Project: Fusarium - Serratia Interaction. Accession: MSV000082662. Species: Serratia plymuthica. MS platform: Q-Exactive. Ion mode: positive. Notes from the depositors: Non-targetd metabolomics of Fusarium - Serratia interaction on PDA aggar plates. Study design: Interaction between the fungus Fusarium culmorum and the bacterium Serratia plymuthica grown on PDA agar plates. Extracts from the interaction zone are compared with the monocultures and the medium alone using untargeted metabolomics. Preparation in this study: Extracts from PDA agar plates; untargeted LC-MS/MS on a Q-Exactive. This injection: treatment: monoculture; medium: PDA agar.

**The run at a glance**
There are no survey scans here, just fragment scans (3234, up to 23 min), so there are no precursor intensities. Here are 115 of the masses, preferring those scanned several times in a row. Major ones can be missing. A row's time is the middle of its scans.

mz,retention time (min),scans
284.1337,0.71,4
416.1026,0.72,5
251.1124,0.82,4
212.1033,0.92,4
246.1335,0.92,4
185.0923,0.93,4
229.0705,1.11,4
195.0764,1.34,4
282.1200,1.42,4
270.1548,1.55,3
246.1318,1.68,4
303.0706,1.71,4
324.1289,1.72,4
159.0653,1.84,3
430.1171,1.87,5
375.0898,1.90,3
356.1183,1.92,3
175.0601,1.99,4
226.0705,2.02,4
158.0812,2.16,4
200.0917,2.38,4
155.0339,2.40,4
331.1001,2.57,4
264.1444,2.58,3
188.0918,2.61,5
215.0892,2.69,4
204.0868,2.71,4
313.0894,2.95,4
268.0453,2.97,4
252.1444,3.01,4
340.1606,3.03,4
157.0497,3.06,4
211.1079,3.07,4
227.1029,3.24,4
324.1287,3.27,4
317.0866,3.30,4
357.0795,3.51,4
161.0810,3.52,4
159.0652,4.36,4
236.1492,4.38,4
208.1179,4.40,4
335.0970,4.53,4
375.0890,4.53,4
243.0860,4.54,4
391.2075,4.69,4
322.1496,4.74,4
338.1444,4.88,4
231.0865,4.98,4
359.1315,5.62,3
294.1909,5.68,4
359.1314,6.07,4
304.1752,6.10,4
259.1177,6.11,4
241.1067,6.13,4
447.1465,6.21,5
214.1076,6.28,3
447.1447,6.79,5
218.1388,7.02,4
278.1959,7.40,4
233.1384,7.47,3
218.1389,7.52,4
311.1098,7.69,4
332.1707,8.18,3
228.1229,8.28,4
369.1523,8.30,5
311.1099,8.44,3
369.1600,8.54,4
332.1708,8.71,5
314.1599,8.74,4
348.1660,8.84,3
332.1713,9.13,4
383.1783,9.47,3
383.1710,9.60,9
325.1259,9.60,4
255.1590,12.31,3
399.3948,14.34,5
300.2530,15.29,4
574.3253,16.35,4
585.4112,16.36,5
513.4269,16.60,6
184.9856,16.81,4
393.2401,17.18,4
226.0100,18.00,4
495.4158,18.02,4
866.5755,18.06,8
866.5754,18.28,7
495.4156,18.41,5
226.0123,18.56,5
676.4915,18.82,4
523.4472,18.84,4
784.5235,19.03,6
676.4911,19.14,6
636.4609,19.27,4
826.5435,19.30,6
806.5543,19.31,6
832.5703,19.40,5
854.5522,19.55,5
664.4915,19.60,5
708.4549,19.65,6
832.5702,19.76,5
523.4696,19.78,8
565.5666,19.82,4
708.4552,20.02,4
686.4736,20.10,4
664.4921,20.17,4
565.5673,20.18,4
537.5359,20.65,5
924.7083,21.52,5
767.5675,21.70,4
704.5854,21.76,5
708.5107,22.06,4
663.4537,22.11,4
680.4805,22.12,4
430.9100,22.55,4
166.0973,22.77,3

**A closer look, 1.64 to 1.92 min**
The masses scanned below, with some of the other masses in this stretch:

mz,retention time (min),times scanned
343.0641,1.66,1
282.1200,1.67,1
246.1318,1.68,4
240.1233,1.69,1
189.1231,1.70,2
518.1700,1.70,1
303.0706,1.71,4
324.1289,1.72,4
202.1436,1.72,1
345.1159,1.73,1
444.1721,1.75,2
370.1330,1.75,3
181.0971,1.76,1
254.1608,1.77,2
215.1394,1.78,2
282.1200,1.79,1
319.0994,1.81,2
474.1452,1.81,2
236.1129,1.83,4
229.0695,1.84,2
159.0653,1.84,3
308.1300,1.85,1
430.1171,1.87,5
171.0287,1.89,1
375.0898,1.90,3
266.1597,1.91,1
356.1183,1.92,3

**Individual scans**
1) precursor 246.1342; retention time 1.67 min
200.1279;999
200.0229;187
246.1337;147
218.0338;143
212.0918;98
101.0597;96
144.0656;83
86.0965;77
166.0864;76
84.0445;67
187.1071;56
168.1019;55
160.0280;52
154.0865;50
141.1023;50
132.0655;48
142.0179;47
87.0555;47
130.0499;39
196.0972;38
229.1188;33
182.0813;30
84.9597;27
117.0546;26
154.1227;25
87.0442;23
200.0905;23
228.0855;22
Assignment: C11H20NO5+; most likely C11H19NO5 as [M+H]+. No structure assigned. (p = 0.80). Class: Carboxylic acids and derivatives.
Peak formulas, by exact mass: 84.0445 C4H6NO+; 86.0965 C5H12N+; 101.0597 C5H9O2+; 132.0655 C5H10NO3+; 144.0656 C6H10NO3+; 154.0865 C8H12NO2+ (loss of C3H8O3); 166.0864 C9H12NO2+; 168.1019 C9H14NO2+ (loss of C2H6O3); 200.1279 C10H18NO3+ (loss of CH2O2); 212.0918 C10H14NO4+; 246.1337 precursor

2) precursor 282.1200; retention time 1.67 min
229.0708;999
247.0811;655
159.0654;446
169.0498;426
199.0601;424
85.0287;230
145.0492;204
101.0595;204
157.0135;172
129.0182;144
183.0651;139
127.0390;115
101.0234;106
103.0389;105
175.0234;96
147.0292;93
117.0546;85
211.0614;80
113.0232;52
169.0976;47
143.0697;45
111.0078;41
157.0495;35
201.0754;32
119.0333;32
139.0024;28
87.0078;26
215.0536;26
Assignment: Low-mass fragments fit 117.0546 C5H9O3+, 103.0389 C4H7O3+, 101.0234 C4H5O3+, 85.0287 C4H5O2+.

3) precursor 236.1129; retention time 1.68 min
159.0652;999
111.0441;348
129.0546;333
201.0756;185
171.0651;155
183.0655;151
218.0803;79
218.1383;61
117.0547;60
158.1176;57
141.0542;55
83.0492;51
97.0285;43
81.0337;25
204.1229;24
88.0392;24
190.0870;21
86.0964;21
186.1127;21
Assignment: Likely triacetin, CC(=O)OCC(COC(C)=O)OC(C)=O (C9H14O6, [M+NH4]+). (p = 0.73).
Structure candidates for C9H14O6 [M+NH4]+, most likely first: triacetin, CC(=O)OCC(COC(C)=O)OC(C)=O: 0.73; 1,1-diacetyloxypropan-2-yl acetate, CC(=O)OC(C)C(OC(C)=O)OC(C)=O: 0.04; not listed: 0.23
Peak formulas, by exact mass: 83.0492 C5H7O+; 97.0285 C5H5O2+; 111.0441 C6H7O2+; 117.0547 C5H9O3+; 129.0546 C6H9O3+; 141.0542 C7H9O3+; 158.1176 C8H16NO2+ (loss of CH2O4); 159.0652 C7H11O4+ (loss of C2H7NO2); 171.0651 C8H11O4+; 183.0655 C9H11O4+ (loss of 2 H2O + NH3); 201.0756 C9H13O5+ (loss of H2O + NH3)

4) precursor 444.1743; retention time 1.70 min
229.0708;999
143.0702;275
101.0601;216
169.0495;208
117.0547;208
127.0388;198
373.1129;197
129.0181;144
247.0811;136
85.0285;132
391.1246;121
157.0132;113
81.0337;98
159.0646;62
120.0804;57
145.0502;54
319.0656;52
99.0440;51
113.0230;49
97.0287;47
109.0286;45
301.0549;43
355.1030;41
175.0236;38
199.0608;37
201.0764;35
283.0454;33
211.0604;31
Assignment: C16H30NO13+; most likely C16H26O13 as [M+NH4]+. No structure assigned. (p = 0.99).
Peak formulas, by exact mass: 81.0337 C5H5O+; 85.0285 C4H5O2+; 97.0287 C5H5O2+; 99.0440 C5H7O2+; 101.0601 C5H9O2+; 109.0286 C6H5O2+; 113.0230 C5H5O3+; 117.0547 C5H9O3+; 127.0388 C6H7O3+; 129.0181 C5H5O4+; 143.0702 C7H11O3+; 145.0502 C6H9O4+; 157.0132 C6H5O5+; 159.0646 C7H11O4+; 169.0495 C8H9O4+; 229.0708 C10H13O6+; 247.0811 C10H15O7+; 355.1030 C16H19O9+; 373.1129 C16H21O10+; 391.1246 C16H23O11+ (loss of 2 H2O + NH3)

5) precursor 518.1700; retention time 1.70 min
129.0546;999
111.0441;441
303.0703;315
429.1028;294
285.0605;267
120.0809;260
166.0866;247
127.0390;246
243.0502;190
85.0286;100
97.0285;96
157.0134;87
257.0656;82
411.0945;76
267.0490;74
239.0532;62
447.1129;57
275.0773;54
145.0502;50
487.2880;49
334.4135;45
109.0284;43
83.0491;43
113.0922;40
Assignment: Candidate ion formulas, none certain: C22H32NO11S+, score 0.30. Low-mass fragments fit 120.0809 C8H10N+, 97.0285 C5H5O2+, 85.0286 C4H5O2+.

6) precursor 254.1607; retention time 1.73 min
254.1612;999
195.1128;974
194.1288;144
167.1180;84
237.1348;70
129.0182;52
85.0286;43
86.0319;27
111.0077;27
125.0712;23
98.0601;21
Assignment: Tentatively Verpacamide A, NC(N)=NCCCC1NC(=O)C2CCCN2C1=O or a related isomer (C11H19N5O2, [M+H]+). (p = 0.59). Class: Carboxylic acids and derivatives.
Peak formulas, by exact mass: 85.0286 C4H5O2+; 167.1180 C9H15N2O+ (loss of C2H5N3O); 194.1288 C10H16N3O+ (loss of CH4N2O); 195.1128 C10H15N2O2+ (loss of CH5N3); 237.1348 C11H17N4O2+ (loss of NH3); 254.1612 precursor

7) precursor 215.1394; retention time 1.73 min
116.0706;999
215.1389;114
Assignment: C10H19N2O3+; most likely C10H18N2O3 as [M+H]+. No structure assigned. (p = 0.90). Class: Carboxylic acids and derivatives. This scan alone may not settle the call.
Peak formulas, by exact mass: 116.0706 C5H10NO2+ (loss of C5H9NO); 215.1389 precursor

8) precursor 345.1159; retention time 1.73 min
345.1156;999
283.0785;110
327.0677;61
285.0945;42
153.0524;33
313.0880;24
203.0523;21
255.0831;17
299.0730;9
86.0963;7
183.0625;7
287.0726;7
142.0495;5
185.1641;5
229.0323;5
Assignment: C13H22NaO9+; most likely C13H22O9 as [M+Na]+. No structure assigned. (p = 0.73).
Peak formulas, by exact mass: 153.0524 C6H10NaO3+; 183.0625 C7H12NaO4+; 203.0523 C6H12NaO6+; 229.0323 C7H10NaO7+; 255.0831 C10H16NaO6+ (loss of C3H6O3); 283.0785 C11H16NaO7+ (loss of C2H6O2); 285.0945 C11H18NaO7+ (loss of C2H4O2); 287.0726 C10H16NaO8+ (loss of C3H6O); 299.0730 C11H16NaO8+ (loss of C2H6O); 313.0880 C12H18NaO8+ (loss of CH4O); 345.1156 precursor

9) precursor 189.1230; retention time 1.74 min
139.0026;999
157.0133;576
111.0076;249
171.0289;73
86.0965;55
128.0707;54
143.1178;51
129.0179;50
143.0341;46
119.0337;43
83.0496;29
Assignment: C8H17N2O3+; most likely C8H16N2O3 as [M+H]+. No structure assigned. Much of the strong signal is not assigned to this ion.

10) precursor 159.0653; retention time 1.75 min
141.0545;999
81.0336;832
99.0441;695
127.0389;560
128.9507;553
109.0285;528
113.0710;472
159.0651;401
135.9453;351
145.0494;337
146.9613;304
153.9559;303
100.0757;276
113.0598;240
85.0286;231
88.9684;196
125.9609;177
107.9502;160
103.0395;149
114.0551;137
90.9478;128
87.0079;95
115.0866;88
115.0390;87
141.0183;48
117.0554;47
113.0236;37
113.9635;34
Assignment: Precursor loses H2O to 141.0545, CH4O to 127.0389, CH2O2 to 113.0598, C2H4O2 to 99.0441. Low-mass fragments fit 115.0390 C5H7O3+, 114.0551 C5H8NO2+, 113.0710 C5H9N2O+, 113.0598 C6H9O2+, 103.0395 C4H7O3+, 87.0079 C3H3O3+, 85.0286 C4H5O2+, 81.0336 C5H5O+.

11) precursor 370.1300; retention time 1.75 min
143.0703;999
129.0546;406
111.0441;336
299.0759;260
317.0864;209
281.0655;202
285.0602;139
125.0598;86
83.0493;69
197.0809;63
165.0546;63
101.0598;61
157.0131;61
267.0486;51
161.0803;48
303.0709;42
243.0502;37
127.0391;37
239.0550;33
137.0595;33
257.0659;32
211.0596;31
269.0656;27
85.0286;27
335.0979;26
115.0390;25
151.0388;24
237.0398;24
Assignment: Low-mass fragments fit 143.0703 C7H11O3+, 125.0598 C7H9O2+, 101.0598 C5H9O2+, 83.0493 C5H7O+.

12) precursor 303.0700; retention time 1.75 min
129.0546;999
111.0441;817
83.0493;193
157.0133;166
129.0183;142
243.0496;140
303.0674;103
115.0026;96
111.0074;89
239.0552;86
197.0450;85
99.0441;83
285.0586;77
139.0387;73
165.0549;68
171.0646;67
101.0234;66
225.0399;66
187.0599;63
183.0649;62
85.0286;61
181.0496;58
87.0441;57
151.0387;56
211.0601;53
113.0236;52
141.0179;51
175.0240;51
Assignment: Composition C12H15O9+; not identified further. (p = 0.94).
Peak formulas, by exact mass: 83.0493 C5H7O+; 85.0286 C4H5O2+; 87.0441 C4H7O2+; 99.0441 C5H7O2+; 101.0234 C4H5O3+; 111.0074 C5H3O3+; 111.0441 C6H7O2+; 113.0236 C5H5O3+; 115.0026 C4H3O4+; 129.0183 C5H5O4+; 129.0546 C6H9O3+; 139.0387 C7H7O3+; 141.0179 C6H5O4+; 151.0387 C8H7O3+; 157.0133 C6H5O5+; 165.0549 C9H9O3+; 171.0646 C8H11O4+; 175.0240 C6H7O6+; 181.0496 C9H9O4+; 183.0649 C9H11O4+; 187.0599 C8H11O5+; 197.0450 C9H9O5+; 211.0601 C10H11O5+ (loss of C2H4O4); 225.0399 C10H9O6+ (loss of C2H6O3); 239.0552 C11H11O6+ (loss of CH2O2 + H2O); 243.0496 C10H11O7+ (loss of C2H4O2)

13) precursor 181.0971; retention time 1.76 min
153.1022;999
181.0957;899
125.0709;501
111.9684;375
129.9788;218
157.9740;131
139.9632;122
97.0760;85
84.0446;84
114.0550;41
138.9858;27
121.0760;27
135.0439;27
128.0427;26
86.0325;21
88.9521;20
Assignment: Precursor loses CO to 153.1022. Low-mass fragments fit 97.0760 C5H9N2+, 84.0446 C4H6NO+.

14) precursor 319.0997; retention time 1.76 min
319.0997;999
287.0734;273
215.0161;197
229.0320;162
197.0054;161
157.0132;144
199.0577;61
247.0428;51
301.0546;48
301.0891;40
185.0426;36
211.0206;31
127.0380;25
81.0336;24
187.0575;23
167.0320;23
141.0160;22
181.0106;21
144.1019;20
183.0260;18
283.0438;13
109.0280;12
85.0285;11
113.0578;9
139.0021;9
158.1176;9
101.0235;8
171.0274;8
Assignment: C11H20NaO9+; most likely C11H20O9 as [M+Na]+. No structure assigned. (p = 0.82).
Peak formulas, by exact mass: 81.0336 C5H5O+; 85.0285 C4H5O2+; 109.0280 C6H5O2+; 127.0380 C6H7O3+; 141.0160 C4H6NaO4+; 157.0132 C6H5O5+; 167.0320 C6H8NaO4+; 183.0260 C6H8NaO5+; 185.0426 C6H10NaO5+; 187.0575 C6H12NaO5+; 199.0577 C7H12NaO5+; 215.0161 C6H8NaO7+; 229.0320 C7H10NaO7+ (loss of C4H10O2); 247.0428 C7H12NaO8+ (loss of C4H8O); 287.0734 C10H16NaO8+ (loss of CH4O); 301.0891 C11H18NaO8+ (loss of H2O); 319.0997 precursor

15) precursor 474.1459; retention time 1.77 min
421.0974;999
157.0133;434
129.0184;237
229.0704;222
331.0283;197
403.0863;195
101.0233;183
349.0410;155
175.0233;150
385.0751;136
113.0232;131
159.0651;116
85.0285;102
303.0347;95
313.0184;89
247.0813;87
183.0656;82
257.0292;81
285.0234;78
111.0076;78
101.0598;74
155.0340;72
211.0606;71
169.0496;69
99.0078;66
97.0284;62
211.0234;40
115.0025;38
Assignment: C16H28NO15+; most likely C16H24O15 as [M+NH4]+. No structure assigned. (p = 0.86).
Peak formulas, by exact mass: 85.0285 C4H5O2+; 97.0284 C5H5O2+; 99.0078 C4H3O3+; 101.0233 C4H5O3+; 101.0598 C5H9O2+; 111.0076 C5H3O3+; 113.0232 C5H5O3+; 129.0184 C5H5O4+; 155.0340 C7H7O4+; 157.0133 C6H5O5+; 159.0651 C7H11O4+; 169.0496 C8H9O4+; 175.0233 C6H7O6+; 183.0656 C9H11O4+; 211.0606 C10H11O5+; 229.0704 C10H13O6+; 247.0813 C10H15O7+; 257.0292 C10H9O8+; 385.0751 C16H17O11+; 403.0863 C16H19O12+; 421.0974 C16H21O13+ (loss of 2 H2O + NH3)

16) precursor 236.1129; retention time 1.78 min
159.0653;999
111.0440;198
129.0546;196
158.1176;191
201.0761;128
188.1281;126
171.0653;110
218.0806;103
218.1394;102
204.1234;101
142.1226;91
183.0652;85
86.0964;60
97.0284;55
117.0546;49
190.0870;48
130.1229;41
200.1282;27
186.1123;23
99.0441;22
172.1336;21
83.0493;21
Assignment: C9H18NO6+; most likely C9H14O6 as [M+NH4]+. No structure assigned. (p = 0.87).
Structure candidates for C9H14O6 [M+NH4]+, most likely first: triacetin, CC(=O)OCC(COC(C)=O)OC(C)=O: 0.35; 1,1-diacetyloxypropan-2-yl acetate, CC(=O)OC(C)C(OC(C)=O)OC(C)=O: 0.04; [(2R,3S)-2-acetyloxy-1-hydroxy-5-oxopentan-3-yl] acetate, CC(=O)OC(CO)C(CC=O)OC(C)=O: 0.04; not listed: 0.57
Peak formulas, by exact mass: 97.0284 C5H5O2+; 111.0440 C6H7O2+; 117.0546 C5H9O3+; 129.0546 C6H9O3+; 158.1176 C8H16NO2+ (loss of CH2O4); 159.0653 C7H11O4+ (loss of C2H7NO2); 171.0653 C8H11O4+; 183.0652 C9H11O4+ (loss of 2 H2O + NH3); 201.0761 C9H13O5+ (loss of H2O + NH3)

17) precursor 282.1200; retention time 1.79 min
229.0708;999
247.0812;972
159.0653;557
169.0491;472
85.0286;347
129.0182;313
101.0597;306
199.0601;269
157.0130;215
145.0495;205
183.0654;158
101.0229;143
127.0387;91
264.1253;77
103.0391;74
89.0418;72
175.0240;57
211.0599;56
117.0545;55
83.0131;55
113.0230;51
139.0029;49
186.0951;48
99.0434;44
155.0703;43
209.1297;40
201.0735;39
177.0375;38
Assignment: Low-mass fragments fit 117.0545 C5H9O3+, 103.0391 C4H7O3+, 101.0597 C5H9O2+, 101.0229 C4H5O3+, 85.0286 C4H5O2+, 83.0131 C4H3O2+.

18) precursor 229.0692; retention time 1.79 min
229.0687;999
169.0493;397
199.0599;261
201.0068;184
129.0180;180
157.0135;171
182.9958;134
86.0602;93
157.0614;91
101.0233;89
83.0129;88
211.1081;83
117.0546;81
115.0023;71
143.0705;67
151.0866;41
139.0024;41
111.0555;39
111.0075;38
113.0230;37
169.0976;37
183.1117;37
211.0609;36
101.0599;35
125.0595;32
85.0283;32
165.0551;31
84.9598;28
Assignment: Low-mass fragments fit 157.0135 C6H5O5+, 143.0705 C7H11O3+, 117.0546 C5H9O3+, 115.0023 C4H3O4+, 113.0230 C5H5O3+, 111.0555 C5H7N2O+, 111.0075 C5H3O3+, 101.0599 C5H9O2+, 101.0233 C4H5O3+, 86.0602 C4H8NO+, 85.0283 C4H5O2+, 83.0129 C4H3O2+.

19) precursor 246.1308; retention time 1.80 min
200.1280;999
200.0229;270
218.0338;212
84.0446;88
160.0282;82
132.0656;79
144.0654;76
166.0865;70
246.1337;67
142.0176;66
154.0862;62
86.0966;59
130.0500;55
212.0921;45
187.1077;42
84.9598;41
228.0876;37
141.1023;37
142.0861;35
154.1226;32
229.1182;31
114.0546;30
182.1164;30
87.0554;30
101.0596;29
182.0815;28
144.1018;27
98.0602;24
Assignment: C11H20NO5+; most likely C11H19NO5 as [M+H]+. No structure assigned. (p = 0.83). Class: Carboxylic acids and derivatives.
Peak formulas, by exact mass: 84.0446 C4H6NO+; 86.0966 C5H12N+; 130.0500 C5H8NO3+; 132.0656 C5H10NO3+; 144.0654 C6H10NO3+; 154.0862 C8H12NO2+ (loss of C3H8O3); 166.0865 C9H12NO2+; 200.1280 C10H18NO3+ (loss of CH2O2); 212.0921 C10H14NO4+; 246.1337 precursor

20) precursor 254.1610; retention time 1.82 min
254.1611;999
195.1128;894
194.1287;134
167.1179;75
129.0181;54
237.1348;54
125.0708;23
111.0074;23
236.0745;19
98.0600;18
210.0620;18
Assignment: Tentatively Verpacamide A, NC(N)=NCCCC1NC(=O)C2CCCN2C1=O or a related isomer (C11H19N5O2, [M+H]+). (p = 0.60). Class: Carboxylic acids and derivatives.
Peak formulas, by exact mass: 167.1179 C9H15N2O+ (loss of C2H5N3O); 194.1287 C10H16N3O+ (loss of CH4N2O); 195.1128 C10H15N2O2+ (loss of CH5N3); 237.1348 C11H17N4O2+ (loss of NH3); 254.1611 precursor

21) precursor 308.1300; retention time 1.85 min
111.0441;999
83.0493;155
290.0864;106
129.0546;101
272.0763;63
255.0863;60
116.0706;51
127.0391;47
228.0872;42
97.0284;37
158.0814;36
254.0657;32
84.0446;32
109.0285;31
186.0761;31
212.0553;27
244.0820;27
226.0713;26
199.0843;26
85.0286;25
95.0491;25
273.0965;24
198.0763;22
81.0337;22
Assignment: Low-mass fragments fit 116.0706 C5H10NO2+, 83.0493 C5H7O+.

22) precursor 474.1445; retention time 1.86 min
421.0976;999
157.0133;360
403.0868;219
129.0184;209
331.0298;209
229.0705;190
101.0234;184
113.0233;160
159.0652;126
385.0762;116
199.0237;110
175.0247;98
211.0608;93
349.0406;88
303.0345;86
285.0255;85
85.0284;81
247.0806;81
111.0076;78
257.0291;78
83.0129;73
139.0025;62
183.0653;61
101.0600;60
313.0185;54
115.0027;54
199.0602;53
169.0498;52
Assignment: C16H28NO15+; most likely C16H24O15 as [M+NH4]+. No structure assigned. (p = 0.86).
Peak formulas, by exact mass: 83.0129 C4H3O2+; 85.0284 C4H5O2+; 101.0234 C4H5O3+; 101.0600 C5H9O2+; 111.0076 C5H3O3+; 113.0233 C5H5O3+; 115.0027 C4H3O4+; 129.0184 C5H5O4+; 157.0133 C6H5O5+; 159.0652 C7H11O4+; 169.0498 C8H9O4+; 175.0247 C6H7O6+; 183.0653 C9H11O4+; 199.0237 C8H7O6+; 199.0602 C9H11O5+; 211.0608 C10H11O5+; 229.0705 C10H13O6+; 247.0806 C10H15O7+; 257.0291 C10H9O8+; 385.0762 C16H17O11+; 403.0868 C16H19O12+; 421.0976 C16H21O13+ (loss of 2 H2O + NH3)

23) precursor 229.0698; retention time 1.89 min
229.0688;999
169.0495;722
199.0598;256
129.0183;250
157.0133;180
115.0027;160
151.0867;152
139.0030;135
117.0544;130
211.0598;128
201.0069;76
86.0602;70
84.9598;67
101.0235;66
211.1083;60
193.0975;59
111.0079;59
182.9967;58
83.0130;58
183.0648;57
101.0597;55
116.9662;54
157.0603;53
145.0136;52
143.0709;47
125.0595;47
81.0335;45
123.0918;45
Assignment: Candidate ion formulas, none certain: C10H13O6+, score 0.81. The first would be C10H12O6 as [M+H]+. Assuming C10H13O6+: peaks explained: 211.0598 C10H11O5+, 199.0598 C9H11O5+, 183.0648 C9H11O4+, 169.0495 C8H9O4+, 157.0133 C6H5O5+, 145.0136 C5H5O5+, 143.0709 C7H11O3+, 129.0183 C5H5O4+, 125.0595 C7H9O2+, 117.0544 C5H9O3+, 115.0027 C4H3O4+, 111.0079 C5H3O3+, 101.0597 C5H9O2+, 101.0235 C4H5O3+, 83.0130 C4H3O2+, 81.0335 C5H5O+. Precursor loses H2O to 211.0598, CH2O to 199.0598, C2H4O2 to 169.0495.

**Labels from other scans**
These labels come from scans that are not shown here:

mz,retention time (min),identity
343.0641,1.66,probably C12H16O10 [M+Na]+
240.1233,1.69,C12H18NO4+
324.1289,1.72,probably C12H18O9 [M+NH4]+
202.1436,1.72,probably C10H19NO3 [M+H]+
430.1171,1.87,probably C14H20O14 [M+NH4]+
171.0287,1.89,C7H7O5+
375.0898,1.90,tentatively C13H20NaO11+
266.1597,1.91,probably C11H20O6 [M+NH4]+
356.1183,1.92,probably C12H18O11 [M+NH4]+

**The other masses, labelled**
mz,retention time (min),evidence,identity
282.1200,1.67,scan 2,unassigned
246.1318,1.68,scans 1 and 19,probably C11H19NO5 [M+H]+
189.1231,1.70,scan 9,probably C8H16N2O3 [M+H]+ (the spectrum may be mixed)
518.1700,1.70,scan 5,unassigned
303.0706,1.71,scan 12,C12H15O9+
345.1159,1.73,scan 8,probably C13H22O9 [M+Na]+
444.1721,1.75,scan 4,probably C16H26O13 [M+NH4]+
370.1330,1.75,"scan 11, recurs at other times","unassigned (perhaps background, or a peak's tail)"
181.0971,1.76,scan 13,unassigned
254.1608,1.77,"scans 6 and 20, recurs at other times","tentatively Verpacamide A or an isomer, C11H19N5O2 [M+H]+ (perhaps background, or a peak's tail)"
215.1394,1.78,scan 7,probably C10H18N2O3 [M+H]+
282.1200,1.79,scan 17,unassigned
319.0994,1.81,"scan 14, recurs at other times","probably C11H20O9 [M+Na]+ (perhaps background, or a peak's tail)"
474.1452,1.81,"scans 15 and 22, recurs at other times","probably C16H24O15 [M+NH4]+ (perhaps background, or a peak's tail)"
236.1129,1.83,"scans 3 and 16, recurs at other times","likely triacetin, C9H14O6 [M+NH4]+ (perhaps background, or a peak's tail)"
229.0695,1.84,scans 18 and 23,unassigned
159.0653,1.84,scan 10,unassigned
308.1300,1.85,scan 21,unassigned